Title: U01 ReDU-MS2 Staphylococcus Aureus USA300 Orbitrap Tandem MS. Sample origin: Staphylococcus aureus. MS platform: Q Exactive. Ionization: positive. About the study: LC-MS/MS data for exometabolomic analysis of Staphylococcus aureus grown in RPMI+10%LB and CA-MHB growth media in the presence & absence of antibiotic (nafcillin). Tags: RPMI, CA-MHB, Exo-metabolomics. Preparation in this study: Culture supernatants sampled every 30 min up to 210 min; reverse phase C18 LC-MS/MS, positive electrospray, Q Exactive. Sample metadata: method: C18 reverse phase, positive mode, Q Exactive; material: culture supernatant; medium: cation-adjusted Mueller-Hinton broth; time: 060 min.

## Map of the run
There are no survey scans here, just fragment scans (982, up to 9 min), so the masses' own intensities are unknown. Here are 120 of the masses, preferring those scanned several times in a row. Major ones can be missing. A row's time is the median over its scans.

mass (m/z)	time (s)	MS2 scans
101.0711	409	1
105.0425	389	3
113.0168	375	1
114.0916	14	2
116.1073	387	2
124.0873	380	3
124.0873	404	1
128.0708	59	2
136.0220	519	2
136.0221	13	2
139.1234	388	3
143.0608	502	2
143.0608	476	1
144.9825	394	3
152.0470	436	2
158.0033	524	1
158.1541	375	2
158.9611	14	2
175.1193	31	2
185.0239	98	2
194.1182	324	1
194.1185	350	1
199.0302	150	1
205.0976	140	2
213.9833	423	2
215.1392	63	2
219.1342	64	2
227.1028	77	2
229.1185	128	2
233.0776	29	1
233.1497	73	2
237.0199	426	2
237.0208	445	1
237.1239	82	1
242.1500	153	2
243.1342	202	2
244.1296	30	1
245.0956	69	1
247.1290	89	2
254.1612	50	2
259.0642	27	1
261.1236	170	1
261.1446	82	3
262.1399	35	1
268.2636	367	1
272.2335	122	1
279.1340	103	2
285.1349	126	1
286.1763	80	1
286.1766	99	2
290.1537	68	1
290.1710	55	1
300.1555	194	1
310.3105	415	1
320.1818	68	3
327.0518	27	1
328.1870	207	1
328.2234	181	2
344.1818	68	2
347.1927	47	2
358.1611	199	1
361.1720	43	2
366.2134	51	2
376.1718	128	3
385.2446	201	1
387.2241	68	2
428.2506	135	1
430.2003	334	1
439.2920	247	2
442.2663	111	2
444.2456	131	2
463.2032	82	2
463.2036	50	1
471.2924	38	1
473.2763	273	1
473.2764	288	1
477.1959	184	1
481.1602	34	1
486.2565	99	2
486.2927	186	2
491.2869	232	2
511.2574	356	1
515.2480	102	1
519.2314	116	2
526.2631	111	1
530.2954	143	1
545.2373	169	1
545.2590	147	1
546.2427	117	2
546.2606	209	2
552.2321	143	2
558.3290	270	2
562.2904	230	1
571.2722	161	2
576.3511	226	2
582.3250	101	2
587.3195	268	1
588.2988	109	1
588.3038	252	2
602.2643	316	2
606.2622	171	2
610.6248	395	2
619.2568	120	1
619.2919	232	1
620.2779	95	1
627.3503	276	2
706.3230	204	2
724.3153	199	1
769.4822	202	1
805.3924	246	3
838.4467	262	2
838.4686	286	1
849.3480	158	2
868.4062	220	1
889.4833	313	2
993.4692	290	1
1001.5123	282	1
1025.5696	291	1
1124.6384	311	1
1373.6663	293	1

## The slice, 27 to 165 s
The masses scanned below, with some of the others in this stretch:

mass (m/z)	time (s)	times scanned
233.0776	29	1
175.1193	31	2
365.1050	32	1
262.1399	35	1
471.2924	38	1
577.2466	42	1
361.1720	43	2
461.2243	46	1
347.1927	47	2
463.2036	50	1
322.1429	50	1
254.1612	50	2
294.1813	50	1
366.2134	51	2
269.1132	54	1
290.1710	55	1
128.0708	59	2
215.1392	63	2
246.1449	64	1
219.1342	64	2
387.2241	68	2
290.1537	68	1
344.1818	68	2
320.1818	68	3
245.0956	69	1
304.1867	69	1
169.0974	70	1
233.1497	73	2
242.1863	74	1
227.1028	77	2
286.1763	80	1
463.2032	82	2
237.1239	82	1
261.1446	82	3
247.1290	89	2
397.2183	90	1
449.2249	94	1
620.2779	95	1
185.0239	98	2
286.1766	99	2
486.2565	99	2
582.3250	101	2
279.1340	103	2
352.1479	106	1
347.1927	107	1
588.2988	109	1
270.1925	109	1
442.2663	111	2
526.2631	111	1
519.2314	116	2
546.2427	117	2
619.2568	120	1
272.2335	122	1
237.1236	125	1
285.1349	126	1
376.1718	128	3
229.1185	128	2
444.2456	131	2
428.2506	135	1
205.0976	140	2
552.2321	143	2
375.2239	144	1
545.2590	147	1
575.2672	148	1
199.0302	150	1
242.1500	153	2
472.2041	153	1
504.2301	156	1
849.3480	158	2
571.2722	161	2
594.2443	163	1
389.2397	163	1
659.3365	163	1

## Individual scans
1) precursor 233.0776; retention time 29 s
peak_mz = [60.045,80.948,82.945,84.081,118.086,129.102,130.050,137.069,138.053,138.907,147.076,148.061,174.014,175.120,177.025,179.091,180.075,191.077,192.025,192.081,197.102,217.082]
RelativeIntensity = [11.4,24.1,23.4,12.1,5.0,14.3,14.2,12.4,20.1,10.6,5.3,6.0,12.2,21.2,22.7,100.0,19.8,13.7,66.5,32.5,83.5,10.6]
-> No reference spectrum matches. No confident formula. Precursor loses HCl to 197.102. Fragments with one fitting formula: 148.061 C5H10NO4+, 147.076 C5H11N2O3+, 130.050 C5H8NO3+, 129.102 C6H13N2O+, 60.045 C2H6NO+.

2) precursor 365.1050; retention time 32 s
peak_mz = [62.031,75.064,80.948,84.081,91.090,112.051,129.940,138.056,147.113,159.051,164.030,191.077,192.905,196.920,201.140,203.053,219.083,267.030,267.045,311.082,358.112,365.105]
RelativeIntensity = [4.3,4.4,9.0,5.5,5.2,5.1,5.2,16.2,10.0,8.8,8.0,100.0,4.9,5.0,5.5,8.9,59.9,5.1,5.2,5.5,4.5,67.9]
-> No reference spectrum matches. No confident formula. Fragments with one fitting formula: 147.113 C6H15N2O2+, 138.056 C7H8NO2+, 112.051 C4H6N3O+, 84.081 C5H10N+.

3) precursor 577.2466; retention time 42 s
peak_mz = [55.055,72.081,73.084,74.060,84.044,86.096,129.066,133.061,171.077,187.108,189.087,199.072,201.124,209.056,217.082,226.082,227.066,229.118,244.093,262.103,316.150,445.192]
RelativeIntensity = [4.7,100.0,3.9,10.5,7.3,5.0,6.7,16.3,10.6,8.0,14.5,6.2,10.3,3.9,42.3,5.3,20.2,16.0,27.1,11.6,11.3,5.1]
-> Likely formula C22H36N6O12 ([M+H]+, ion C22H37N6O12+). Likely class: Carboxylic acids and derivatives.
Peak assignments:
- 445.192: C18H29N4O9+
- 316.150: C13H22N3O6+
- 262.103: C9H16N3O6+
- 244.093: C9H14N3O5+
- 229.118: C10H17N2O4+
- 227.066: C9H11N2O5+
- 226.082: C9H12N3O4+
- 217.082: C8H13N2O5+
- 201.124: C9H17N2O3+
- 199.072: C8H11N2O4+
- 189.087: C7H13N2O4+
- 187.108: C8H15N2O3+
- 171.077: C7H11N2O3+
- 133.061: C4H9N2O3+
- 129.066: C5H9N2O2+
- 86.096: C5H12N+
- 84.044: C4H6NO+
- 74.060: C3H8NO+
- 72.081: C4H10N+
- 55.055: C4H7+
Structure candidates for C22H36N6O12 [M+H]+, most likely first:
- CC(C)C(NC(=O)C(CC(=O)O)NC(=O)C(N)C(C)O)C(=O)NC(CCC(=O)O)C(=O)NC(CC(N)=O)C(=O)O (in silico) (0.10)
- other (0.90)

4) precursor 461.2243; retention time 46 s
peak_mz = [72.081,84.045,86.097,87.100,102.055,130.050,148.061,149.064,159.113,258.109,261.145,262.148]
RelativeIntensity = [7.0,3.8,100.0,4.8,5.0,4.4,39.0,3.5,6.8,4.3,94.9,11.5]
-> Likely formula C19H32N4O9 ([M+H]+, ion C19H33N4O9+).
Peak assignments:
- 261.145: C11H21N2O5+
- 258.109: C10H16N3O5+
- 159.113: C7H15N2O2+
- 148.061: C5H10NO4+
- 130.050: C5H8NO3+
- 102.055: C4H8NO2+
- 86.097: C5H12N+
- 72.081: C4H10N+

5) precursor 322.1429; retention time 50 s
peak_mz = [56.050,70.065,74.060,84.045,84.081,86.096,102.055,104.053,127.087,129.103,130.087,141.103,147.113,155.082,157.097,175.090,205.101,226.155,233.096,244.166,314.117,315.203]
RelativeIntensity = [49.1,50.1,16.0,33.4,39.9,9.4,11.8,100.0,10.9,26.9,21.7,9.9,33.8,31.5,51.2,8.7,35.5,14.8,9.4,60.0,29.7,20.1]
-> Likely formula C12H23N3O5S ([M+H]+, ion C12H24N3O5S+).
Peak assignments:
- 244.166: C11H22N3O3+
- 233.096: C9H17N2O3S+
- 226.155: C11H20N3O2+
- 205.101: C8H17N2O2S+
- 175.090: C7H15N2OS+
- 157.097: C7H13N2O2+
- 155.082: C7H11N2O2+
- 147.113: C6H15N2O2+
- 141.103: C7H13N2O+
- 130.087: C6H12NO2+
- 129.103: C6H13N2O+
- 127.087: C6H11N2O+
- 104.053: C4H10NS+
- 102.055: C4H8NO2+
- 86.096: C5H12N+
- 84.081: C5H10N+
- 84.045: C4H6NO+
- 74.060: C3H8NO+
- 70.065: C4H8N+
- 56.050: C3H6N+
Structure candidates for C12H23N3O5S [M+H]+, most likely first:
- Thr-Met-Ala, CSCCC(NC(=O)C(N)C(C)O)C(=O)NC(C)C(=O)O (0.19)
- Met-Ala-Thr, CSCCC(N)C(=O)NC(C)C(=O)NC(C(=O)O)C(C)O (0.10)
- Met-Thr-Ala, CSCCC(N)C(=O)NC(C(=O)NC(C)C(=O)O)C(C)O (0.05)
- other (0.66)

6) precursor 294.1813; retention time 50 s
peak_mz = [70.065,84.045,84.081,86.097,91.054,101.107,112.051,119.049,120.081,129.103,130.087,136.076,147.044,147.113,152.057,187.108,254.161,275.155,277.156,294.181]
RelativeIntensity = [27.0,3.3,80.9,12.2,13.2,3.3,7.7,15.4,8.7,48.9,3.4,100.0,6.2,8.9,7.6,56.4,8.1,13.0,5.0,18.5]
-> Ion formula C15H24N3O3+; adduct and structure open. Likely class: Carboxylic acids and derivatives.
Peak assignments:
- 294.181: C15H24N3O3+ precursor
- 277.156: C15H21N2O3+
- 187.108: C8H15N2O3+
- 147.113: C6H15N2O2+
- 147.044: C9H7O2+
- 136.076: C8H10NO+
- 129.103: C6H13N2O+
- 120.081: C8H10N+
- 119.049: C8H7O+
- 112.051: C4H6N3O+
- 91.054: C7H7+
- 86.097: C5H12N+
- 84.081: C5H10N+
- 70.065: C4H8N+

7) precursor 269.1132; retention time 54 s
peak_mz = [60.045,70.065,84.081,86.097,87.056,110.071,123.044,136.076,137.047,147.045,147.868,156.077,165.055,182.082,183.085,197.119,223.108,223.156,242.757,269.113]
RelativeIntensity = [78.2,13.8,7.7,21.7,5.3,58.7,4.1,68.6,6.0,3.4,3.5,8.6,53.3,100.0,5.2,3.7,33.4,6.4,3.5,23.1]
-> Formula C12H16N2O5, ion [M+H]+. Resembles Ser-Tyr (NC(CO)C(=O)NC(Cc1ccc(O)cc1)C(=O)O) but not peak for peak; possibly an isomer. Compound class: Carboxylic acids and derivatives.
Peak assignments:
- 269.113: C12H17N2O5+ precursor
- 223.108: C11H15N2O3+
- 182.082: C9H12NO3+
- 165.055: C9H9O3+
- 147.045: C9H7O2+
- 136.076: C8H10NO+
- 123.044: C7H7O2+
- 87.056: C3H7N2O+
- 60.045: C2H6NO+

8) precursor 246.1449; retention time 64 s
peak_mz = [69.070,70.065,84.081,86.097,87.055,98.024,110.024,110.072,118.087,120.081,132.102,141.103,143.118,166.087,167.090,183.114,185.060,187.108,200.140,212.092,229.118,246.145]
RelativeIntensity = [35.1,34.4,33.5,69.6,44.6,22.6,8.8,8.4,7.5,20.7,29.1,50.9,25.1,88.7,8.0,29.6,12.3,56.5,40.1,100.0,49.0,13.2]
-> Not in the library, but it fragments like aspartylleucine (CC(C)CC(NC(=O)C(N)CC(=O)O)C(=O)O) offset by -0.9840 = +HN -O. (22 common, 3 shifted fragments) Ion C10H20N3O4+, neutral C10H19N3O4. The formula is firmer than the structure.
Peak assignments:
- 246.145: C10H20N3O4+ precursor
- 229.118: C10H17N2O4+
- 200.140: C9H18N3O2+
- 187.108: C8H15N2O3+
- 183.114: C9H15N2O2+
- 166.087: C9H12NO2+
- 143.118: C7H15N2O+
- 141.103: C7H13N2O+
- 132.102: C6H14NO2+
- 120.081: C8H10N+
- 110.072: C5H8N3+
- 110.024: C5H4NO2+
- 98.024: C4H4NO2+
- 87.055: C3H7N2O+
- 86.097: C5H12N+
- 84.081: C5H10N+
- 70.065: C4H8N+
- 69.070: C5H9+

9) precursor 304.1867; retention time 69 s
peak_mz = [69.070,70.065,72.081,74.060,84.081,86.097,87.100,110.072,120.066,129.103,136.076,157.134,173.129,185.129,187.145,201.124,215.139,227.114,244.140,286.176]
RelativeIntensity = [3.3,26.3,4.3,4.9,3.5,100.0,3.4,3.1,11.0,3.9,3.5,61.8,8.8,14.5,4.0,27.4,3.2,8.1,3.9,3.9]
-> Likely formula C13H25N3O5 ([M+H]+, ion C13H26N3O5+). Likely class: Polypeptides.
Peak assignments:
- 201.124: C9H17N2O3+
- 187.145: C9H19N2O2+
- 185.129: C9H17N2O2+
- 173.129: C8H17N2O2+
- 157.134: C8H17N2O+
- 120.066: C4H10NO3+
- 86.097: C5H12N+
- 74.060: C3H8NO+
- 72.081: C4H10N+
- 70.065: C4H8N+

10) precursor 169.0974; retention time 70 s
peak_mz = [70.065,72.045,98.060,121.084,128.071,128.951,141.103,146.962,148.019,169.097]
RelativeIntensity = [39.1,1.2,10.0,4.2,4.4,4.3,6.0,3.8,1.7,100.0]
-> Tentatively Cyclo(-Ala-Pro), CC1N=C(O)C2CCCN2C1=O (C8H12N2O2, [M+H]+). Likely class: Carboxylic acids and derivatives.
Peak assignments:
- 169.097: C8H13N2O2+ precursor
- 141.103: C7H13N2O+
- 128.071: C6H10NO2+
- 98.060: C5H8NO+
- 70.065: C4H8N+
Structure candidates for C8H12N2O2 [M+H]+, most likely first:
- Cyclo(-Ala-Pro), CC1N=C(O)C2CCCN2C1=O (0.68)
- other (0.32)

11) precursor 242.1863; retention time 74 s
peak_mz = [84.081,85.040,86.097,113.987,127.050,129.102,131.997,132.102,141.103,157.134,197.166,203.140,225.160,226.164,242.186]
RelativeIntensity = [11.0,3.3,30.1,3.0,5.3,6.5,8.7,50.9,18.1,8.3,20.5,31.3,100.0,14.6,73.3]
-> Likely formula C12H23N3O2 ([M+H]+, ion C12H24N3O2+).
Peak assignments:
- 242.186: C12H24N3O2+ precursor
- 225.160: C12H21N2O2+
- 197.166: C11H21N2O+
- 157.134: C8H17N2O+
- 141.103: C7H13N2O+
- 132.102: C6H14NO2+
- 129.102: C6H13N2O+
- 127.050: C5H7N2O2+
- 86.097: C5H12N+
- 84.081: C5H10N+
Structure candidates for C12H23N3O2 [M+H]+, most likely first:
- 3-(4-aminobutyl)-6-(2-methylpropyl)piperazine-2,5-dione, CC(C)CC1NC(=O)C(CCCCN)NC1=O (0.40)
- 3-(4-aminobutyl)-6-[(2S)-butan-2-yl]piperazine-2,5-dione, CCC(C)C1NC(=O)C(CCCCN)NC1=O (in silico) (0.10)
- other (0.50)

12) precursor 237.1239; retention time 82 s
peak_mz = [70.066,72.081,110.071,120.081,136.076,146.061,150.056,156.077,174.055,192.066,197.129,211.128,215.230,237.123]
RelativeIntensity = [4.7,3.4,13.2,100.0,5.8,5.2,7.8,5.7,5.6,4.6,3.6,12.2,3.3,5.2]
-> Likely formula C12H16N2O3 ([M+H]+, ion C12H17N2O3+).
Peak assignments:
- 237.123: C12H17N2O3+ precursor
- 192.066: C10H10NO3+
- 174.055: C10H8NO2+
- 150.056: C8H8NO2+
- 146.061: C9H8NO+
- 136.076: C8H10NO+
- 120.081: C8H10N+
- 70.066: C4H8N+

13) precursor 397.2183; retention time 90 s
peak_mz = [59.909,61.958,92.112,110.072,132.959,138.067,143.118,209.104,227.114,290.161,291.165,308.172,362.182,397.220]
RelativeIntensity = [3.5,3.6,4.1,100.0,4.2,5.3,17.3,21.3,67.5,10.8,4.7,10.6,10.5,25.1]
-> Likely formula C17H28N6O5 ([M+H]+, ion C17H29N6O5+). Likely class: Polypeptides.
Peak assignments:
- 397.220: C17H29N6O5+ precursor
- 362.182: C17H24N5O4+
- 308.172: C14H22N5O3+
- 290.161: C14H20N5O2+
- 227.114: C9H15N4O3+
- 209.104: C9H13N4O2+
- 143.118: C7H15N2O+
- 138.067: C6H8N3O+
- 110.072: C5H8N3+
Structure candidates for C17H28N6O5 [M+H]+, most likely first:
- CC(C)CC(NC(=O)CN)C(=O)NC(Cc1cnc[nH]1)C(=O)NC(C)C(=O)O (in silico) (0.12)
- CCC(C)C(NC(=O)CN)C(=O)NC(Cc1cnc[nH]1)C(=O)NC(C)C(=O)O (in silico) (0.10)
- other (0.78)

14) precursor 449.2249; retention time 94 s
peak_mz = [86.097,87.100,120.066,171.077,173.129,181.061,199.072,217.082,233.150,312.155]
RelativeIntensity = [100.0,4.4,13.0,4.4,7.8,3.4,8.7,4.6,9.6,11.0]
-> Likely formula C18H32N4O9 ([M+H]+, ion C18H33N4O9+). Likely class: Polypeptides.
Peak assignments:
- 312.155: C14H22N3O5+
- 233.150: C10H21N2O4+
- 217.082: C8H13N2O5+
- 199.072: C8H11N2O4+
- 173.129: C8H17N2O2+
- 171.077: C7H11N2O3+
- 120.066: C4H10NO3+
- 86.097: C5H12N+
Structure candidates for C18H32N4O9 [M+H]+, most likely first:
- CCC(C)C(NC(=O)C(CO)NC(=O)C(N)CCC(=O)O)C(=O)NC(C(=O)O)C(C)O (in silico) (0.09)
- CC(C)CC(NC(=O)C(CO)NC(=O)C(N)CCC(=O)O)C(=O)NC(C(=O)O)C(C)O (in silico) (0.03)
- other (0.88)

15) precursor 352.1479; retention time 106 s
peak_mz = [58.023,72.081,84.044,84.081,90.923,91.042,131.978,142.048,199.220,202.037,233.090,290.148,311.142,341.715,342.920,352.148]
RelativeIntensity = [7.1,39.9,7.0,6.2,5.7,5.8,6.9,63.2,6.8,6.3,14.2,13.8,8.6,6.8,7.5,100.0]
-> Best ion formula, uncertain: C14H23N3NaO6+.
Peak assignments:
- 352.148: C14H23N3NaO6+ precursor
- 290.148: C13H21N3NaO3+
- 233.090: C10H14N2NaO3+
- 142.048: C4H9NNaO3+
- 84.081: C5H10N+
- 84.044: C4H6NO+
- 72.081: C4H10N+

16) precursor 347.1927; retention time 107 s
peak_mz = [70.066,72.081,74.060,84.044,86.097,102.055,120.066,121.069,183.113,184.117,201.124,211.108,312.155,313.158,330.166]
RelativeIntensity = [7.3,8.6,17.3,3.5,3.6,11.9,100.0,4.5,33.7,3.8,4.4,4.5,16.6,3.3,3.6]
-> Likely formula C14H23N3O6 ([M+NH4]+, ion C14H27N4O6+).
Peak assignments:
- 312.155: C14H22N3O5+
- 211.108: C10H15N2O3+
- 201.124: C9H17N2O3+
- 183.113: C9H15N2O2+
- 120.066: C4H10NO3+
- 102.055: C4H8NO2+
- 74.060: C3H8NO+
- 72.081: C4H10N+
- 70.066: C4H8N+

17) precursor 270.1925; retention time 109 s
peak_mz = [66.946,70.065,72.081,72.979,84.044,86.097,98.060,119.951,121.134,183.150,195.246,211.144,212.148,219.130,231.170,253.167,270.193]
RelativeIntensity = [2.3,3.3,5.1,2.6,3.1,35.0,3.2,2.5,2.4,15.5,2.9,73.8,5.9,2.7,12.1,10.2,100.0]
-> Likely formula C12H23N5O2 ([M+H]+, ion C12H24N5O2+). Likely class: Carboxylic acids and derivatives.
Peak assignments:
- 270.193: C12H24N5O2+ precursor
- 253.167: C12H21N4O2+
- 211.144: C11H19N2O2+
- 183.150: C10H19N2O+
- 98.060: C5H8NO+
- 86.097: C5H12N+
- 84.044: C4H6NO+
- 72.081: C4H10N+
- 70.065: C4H8N+
Structure candidates for C12H23N5O2 [M+H]+, most likely first:
- cyclo(L-Leu-Arg), CC(C)CC1NC(=O)C(CCCNC(=N)N)NC1=O (0.48)
- CCC(C)C1NC(=O)C(CCCNC(=N)N)NC1=O (in silico) (0.05)
- other (0.47)

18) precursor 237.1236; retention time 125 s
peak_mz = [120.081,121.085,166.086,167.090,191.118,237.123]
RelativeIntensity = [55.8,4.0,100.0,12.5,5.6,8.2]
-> Likely formula C12H16N2O3 ([M+H]+, ion C12H17N2O3+). Likely class: Carboxylic acids and derivatives.
Peak assignments:
- 237.123: C12H17N2O3+ precursor
- 191.118: C11H15N2O+
- 166.086: C9H12NO2+
- 120.081: C8H10N+
Structure candidates for C12H16N2O3 [M+H]+, most likely first:
- Ala-phe, CC(N)C(=O)NC(Cc1ccccc1)C(=O)O (0.30)
- other (0.70)

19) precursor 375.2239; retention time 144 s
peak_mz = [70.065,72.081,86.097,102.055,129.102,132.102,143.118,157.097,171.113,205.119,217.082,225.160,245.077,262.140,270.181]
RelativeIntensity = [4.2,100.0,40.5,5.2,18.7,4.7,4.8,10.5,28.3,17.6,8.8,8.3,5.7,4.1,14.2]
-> Ion formula C16H31N4O6+; adduct and structure open.
Peak assignments:
- 270.181: C13H24N3O3+
- 262.140: C10H20N3O5+
- 245.077: C9H13N2O6+
- 225.160: C12H21N2O2+
- 217.082: C8H13N2O5+
- 205.119: C8H17N2O4+
- 171.113: C8H15N2O2+
- 157.097: C7H13N2O2+
- 143.118: C7H15N2O+
- 132.102: C6H14NO2+
- 129.102: C6H13N2O+
- 102.055: C4H8NO2+
- 86.097: C5H12N+
- 72.081: C4H10N+
- 70.065: C4H8N+

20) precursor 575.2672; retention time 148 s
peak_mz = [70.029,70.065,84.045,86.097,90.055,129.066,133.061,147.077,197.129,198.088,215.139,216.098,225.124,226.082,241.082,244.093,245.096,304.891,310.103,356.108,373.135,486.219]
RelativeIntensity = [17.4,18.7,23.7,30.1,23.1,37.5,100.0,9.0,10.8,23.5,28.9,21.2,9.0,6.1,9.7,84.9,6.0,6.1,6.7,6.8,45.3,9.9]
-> Likely formula C23H38N6O11 ([M+H]+, ion C23H39N6O11+).
Peak assignments:
- 486.219: C20H32N5O9+
- 373.135: C14H21N4O8+
- 310.103: C13H16N3O6+
- 244.093: C9H14N3O5+
- 241.082: C10H13N2O5+
- 226.082: C9H12N3O4+
- 225.124: C11H17N2O3+
- 216.098: C8H14N3O4+
- 215.139: C10H19N2O3+
- 198.088: C8H12N3O3+
- 197.129: C10H17N2O2+
- 147.077: C5H11N2O3+
- 133.061: C4H9N2O3+
- 129.066: C5H9N2O2+
- 90.055: C3H8NO2+
- 86.097: C5H12N+
- 84.045: C4H6NO+
- 70.065: C4H8N+
- 70.029: C3H4NO+

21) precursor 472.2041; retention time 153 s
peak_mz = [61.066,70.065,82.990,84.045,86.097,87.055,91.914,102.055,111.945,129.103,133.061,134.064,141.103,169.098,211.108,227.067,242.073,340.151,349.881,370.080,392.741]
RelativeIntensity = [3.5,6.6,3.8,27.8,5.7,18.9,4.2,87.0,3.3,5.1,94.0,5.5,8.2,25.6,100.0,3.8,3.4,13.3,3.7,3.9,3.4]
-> Likely formula C19H29N5O9 ([M+H]+, ion C19H30N5O9+). Likely class: Carboxylic acids and derivatives.
Peak assignments:
- 340.151: C15H22N3O6+
- 211.108: C10H15N2O3+
- 169.098: C8H13N2O2+
- 141.103: C7H13N2O+
- 133.061: C4H9N2O3+
- 129.103: C6H13N2O+
- 102.055: C4H8NO2+
- 87.055: C3H7N2O+
- 86.097: C5H12N+
- 84.045: C4H6NO+
- 70.065: C4H8N+

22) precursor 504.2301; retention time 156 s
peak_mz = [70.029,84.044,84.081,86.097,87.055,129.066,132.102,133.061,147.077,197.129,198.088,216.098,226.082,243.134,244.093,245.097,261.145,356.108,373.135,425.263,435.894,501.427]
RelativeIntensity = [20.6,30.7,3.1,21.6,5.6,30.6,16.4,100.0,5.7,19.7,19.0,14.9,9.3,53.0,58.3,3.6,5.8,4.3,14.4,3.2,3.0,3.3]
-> Likely formula C20H33N5O10 ([M+H]+, ion C20H34N5O10+).
Peak assignments:
- 373.135: C14H21N4O8+
- 261.145: C11H21N2O5+
- 244.093: C9H14N3O5+
- 243.134: C11H19N2O4+
- 226.082: C9H12N3O4+
- 216.098: C8H14N3O4+
- 198.088: C8H12N3O3+
- 197.129: C10H17N2O2+
- 147.077: C5H11N2O3+
- 133.061: C4H9N2O3+
- 132.102: C6H14NO2+
- 129.066: C5H9N2O2+
- 87.055: C3H7N2O+
- 86.097: C5H12N+
- 84.044: C4H6NO+
- 70.029: C3H4NO+

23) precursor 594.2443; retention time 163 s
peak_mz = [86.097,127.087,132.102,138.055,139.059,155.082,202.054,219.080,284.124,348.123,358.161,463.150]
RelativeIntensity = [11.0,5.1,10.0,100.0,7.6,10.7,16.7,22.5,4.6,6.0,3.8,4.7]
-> Likely formula C23H39N5O11S ([M+H]+, ion C23H40N5O11S+).
Peak assignments:
- 463.150: C17H27N4O9S+
- 348.123: C13H22N3O6S+
- 284.124: C12H18N3O5+
- 202.054: C8H12NO3S+
- 155.082: C7H11N2O2+
- 138.055: C7H8NO2+
- 132.102: C6H14NO2+
- 127.087: C6H11N2O+
- 86.097: C5H12N+

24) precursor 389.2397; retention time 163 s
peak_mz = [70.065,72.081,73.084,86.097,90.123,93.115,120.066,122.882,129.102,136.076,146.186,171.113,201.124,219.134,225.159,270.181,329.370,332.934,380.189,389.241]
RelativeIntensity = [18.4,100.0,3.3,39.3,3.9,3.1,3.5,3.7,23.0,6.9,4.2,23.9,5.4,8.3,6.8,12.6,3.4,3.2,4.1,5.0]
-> Likely formula C17H32N4O6 ([M+H]+, ion C17H33N4O6+). Likely class: Polypeptides.
Peak assignments:
- 389.241: C17H33N4O6+ precursor
- 270.181: C13H24N3O3+
- 225.159: C12H21N2O2+
- 219.134: C9H19N2O4+
- 201.124: C9H17N2O3+
- 171.113: C8H15N2O2+
- 136.076: C8H10NO+
- 129.102: C6H13N2O+
- 86.097: C5H12N+
- 72.081: C4H10N+
- 70.065: C4H8N+
Structure candidates for C17H32N4O6 [M+H]+, most likely first:
- CCC(C)C(NC(=O)CN)C(=O)NC(C(=O)NC(C(=O)O)C(C)O)C(C)C (in silico) (0.13)
- other (0.87)

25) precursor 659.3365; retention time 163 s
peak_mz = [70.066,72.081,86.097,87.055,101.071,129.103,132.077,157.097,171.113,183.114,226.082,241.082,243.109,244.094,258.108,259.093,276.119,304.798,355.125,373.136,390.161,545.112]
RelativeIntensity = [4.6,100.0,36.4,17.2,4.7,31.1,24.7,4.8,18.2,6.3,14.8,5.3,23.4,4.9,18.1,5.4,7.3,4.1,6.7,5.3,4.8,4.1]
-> Likely formula C27H46N8O11 ([M+H]+, ion C27H47N8O11+). Likely class: Polypeptides.
Peak assignments:
- 373.136: C14H21N4O8+
- 276.119: C10H18N3O6+
- 259.093: C10H15N2O6+
- 258.108: C10H16N3O5+
- 243.109: C9H15N4O4+
- 241.082: C10H13N2O5+
- 226.082: C9H12N3O4+
- 183.114: C9H15N2O2+
- 171.113: C8H15N2O2+
- 157.097: C7H13N2O2+
- 132.077: C4H10N3O2+
- 129.103: C6H13N2O+
- 101.071: C4H9N2O+
- 87.055: C3H7N2O+
- 86.097: C5H12N+
- 72.081: C4H10N+
- 70.066: C4H8N+

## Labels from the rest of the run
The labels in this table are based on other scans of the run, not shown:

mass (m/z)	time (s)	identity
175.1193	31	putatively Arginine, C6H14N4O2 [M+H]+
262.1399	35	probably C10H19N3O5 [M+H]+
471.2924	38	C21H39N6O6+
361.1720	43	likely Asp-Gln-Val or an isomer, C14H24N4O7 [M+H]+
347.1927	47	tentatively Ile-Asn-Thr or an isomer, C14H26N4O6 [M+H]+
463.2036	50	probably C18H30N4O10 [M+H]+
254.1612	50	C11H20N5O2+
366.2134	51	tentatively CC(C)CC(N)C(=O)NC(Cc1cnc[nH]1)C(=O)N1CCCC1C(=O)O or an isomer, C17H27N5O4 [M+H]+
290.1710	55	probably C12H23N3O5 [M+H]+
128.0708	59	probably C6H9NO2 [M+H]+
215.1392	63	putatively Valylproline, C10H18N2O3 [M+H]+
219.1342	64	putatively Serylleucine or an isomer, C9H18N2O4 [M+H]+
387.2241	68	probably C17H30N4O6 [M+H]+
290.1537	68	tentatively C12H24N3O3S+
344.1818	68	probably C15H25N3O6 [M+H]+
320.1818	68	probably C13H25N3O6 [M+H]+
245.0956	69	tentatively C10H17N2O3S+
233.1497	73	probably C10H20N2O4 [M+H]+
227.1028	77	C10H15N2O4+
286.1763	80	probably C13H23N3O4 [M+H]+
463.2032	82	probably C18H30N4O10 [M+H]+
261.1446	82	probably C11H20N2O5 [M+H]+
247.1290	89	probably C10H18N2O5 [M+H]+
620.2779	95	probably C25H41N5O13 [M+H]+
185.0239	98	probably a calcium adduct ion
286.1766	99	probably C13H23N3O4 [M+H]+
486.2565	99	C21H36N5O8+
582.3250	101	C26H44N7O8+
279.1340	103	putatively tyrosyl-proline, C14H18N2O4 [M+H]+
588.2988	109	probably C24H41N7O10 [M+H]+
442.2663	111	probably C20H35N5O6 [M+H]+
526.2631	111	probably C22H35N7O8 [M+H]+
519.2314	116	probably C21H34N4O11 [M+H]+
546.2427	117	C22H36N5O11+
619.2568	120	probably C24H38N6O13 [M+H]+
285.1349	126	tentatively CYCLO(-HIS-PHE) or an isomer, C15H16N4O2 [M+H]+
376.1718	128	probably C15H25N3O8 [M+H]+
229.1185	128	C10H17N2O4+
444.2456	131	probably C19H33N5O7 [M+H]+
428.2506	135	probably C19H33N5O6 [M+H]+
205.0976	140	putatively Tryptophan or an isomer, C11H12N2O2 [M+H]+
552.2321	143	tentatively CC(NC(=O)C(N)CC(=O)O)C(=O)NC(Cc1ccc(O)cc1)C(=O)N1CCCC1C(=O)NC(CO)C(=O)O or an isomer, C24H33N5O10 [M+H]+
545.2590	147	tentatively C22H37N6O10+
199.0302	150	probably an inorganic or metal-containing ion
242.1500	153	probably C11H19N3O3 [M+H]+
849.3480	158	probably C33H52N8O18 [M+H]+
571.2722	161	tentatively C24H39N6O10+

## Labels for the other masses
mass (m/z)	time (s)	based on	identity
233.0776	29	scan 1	unlabelled
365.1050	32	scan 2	unlabelled
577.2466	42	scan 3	probably C22H36N6O12 [M+H]+
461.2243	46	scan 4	probably C19H32N4O9 [M+H]+
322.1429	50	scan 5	probably C12H23N3O5S [M+H]+
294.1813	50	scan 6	C15H24N3O3+
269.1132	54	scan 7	tentatively Ser-Tyr or an isomer, C12H16N2O5 [M+H]+
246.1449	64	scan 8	C10H20N3O4+
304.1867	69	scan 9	probably C13H25N3O5 [M+H]+
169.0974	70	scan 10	tentatively Cyclo(-Ala-Pro), C8H12N2O2 [M+H]+
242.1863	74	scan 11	probably C12H23N3O2 [M+H]+
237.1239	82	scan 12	probably C12H16N2O3 [M+H]+
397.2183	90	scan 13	probably C17H28N6O5 [M+H]+
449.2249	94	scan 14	probably C18H32N4O9 [M+H]+
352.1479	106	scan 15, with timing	probably [M+Na]+ of the molecule that gives 347.1927 (C14H23N3O6)
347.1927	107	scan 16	probably C14H23N3O6 [M+NH4]+
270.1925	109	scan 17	probably C12H23N5O2 [M+H]+
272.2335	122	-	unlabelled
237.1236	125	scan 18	probably C12H16N2O3 [M+H]+
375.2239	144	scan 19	C16H31N4O6+
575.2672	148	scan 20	probably C23H38N6O11 [M+H]+
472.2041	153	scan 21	probably C19H29N5O9 [M+H]+
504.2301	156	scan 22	probably C20H33N5O10 [M+H]+
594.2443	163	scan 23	probably C23H39N5O11S [M+H]+
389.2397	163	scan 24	probably C17H32N4O6 [M+H]+
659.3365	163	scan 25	probably C27H46N8O11 [M+H]+

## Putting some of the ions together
- At 107 s, 2 masses probably come from one molecule, C14H23N3O6: 347.1927 [M+NH4]+ and 352.1479 [M+Na]+.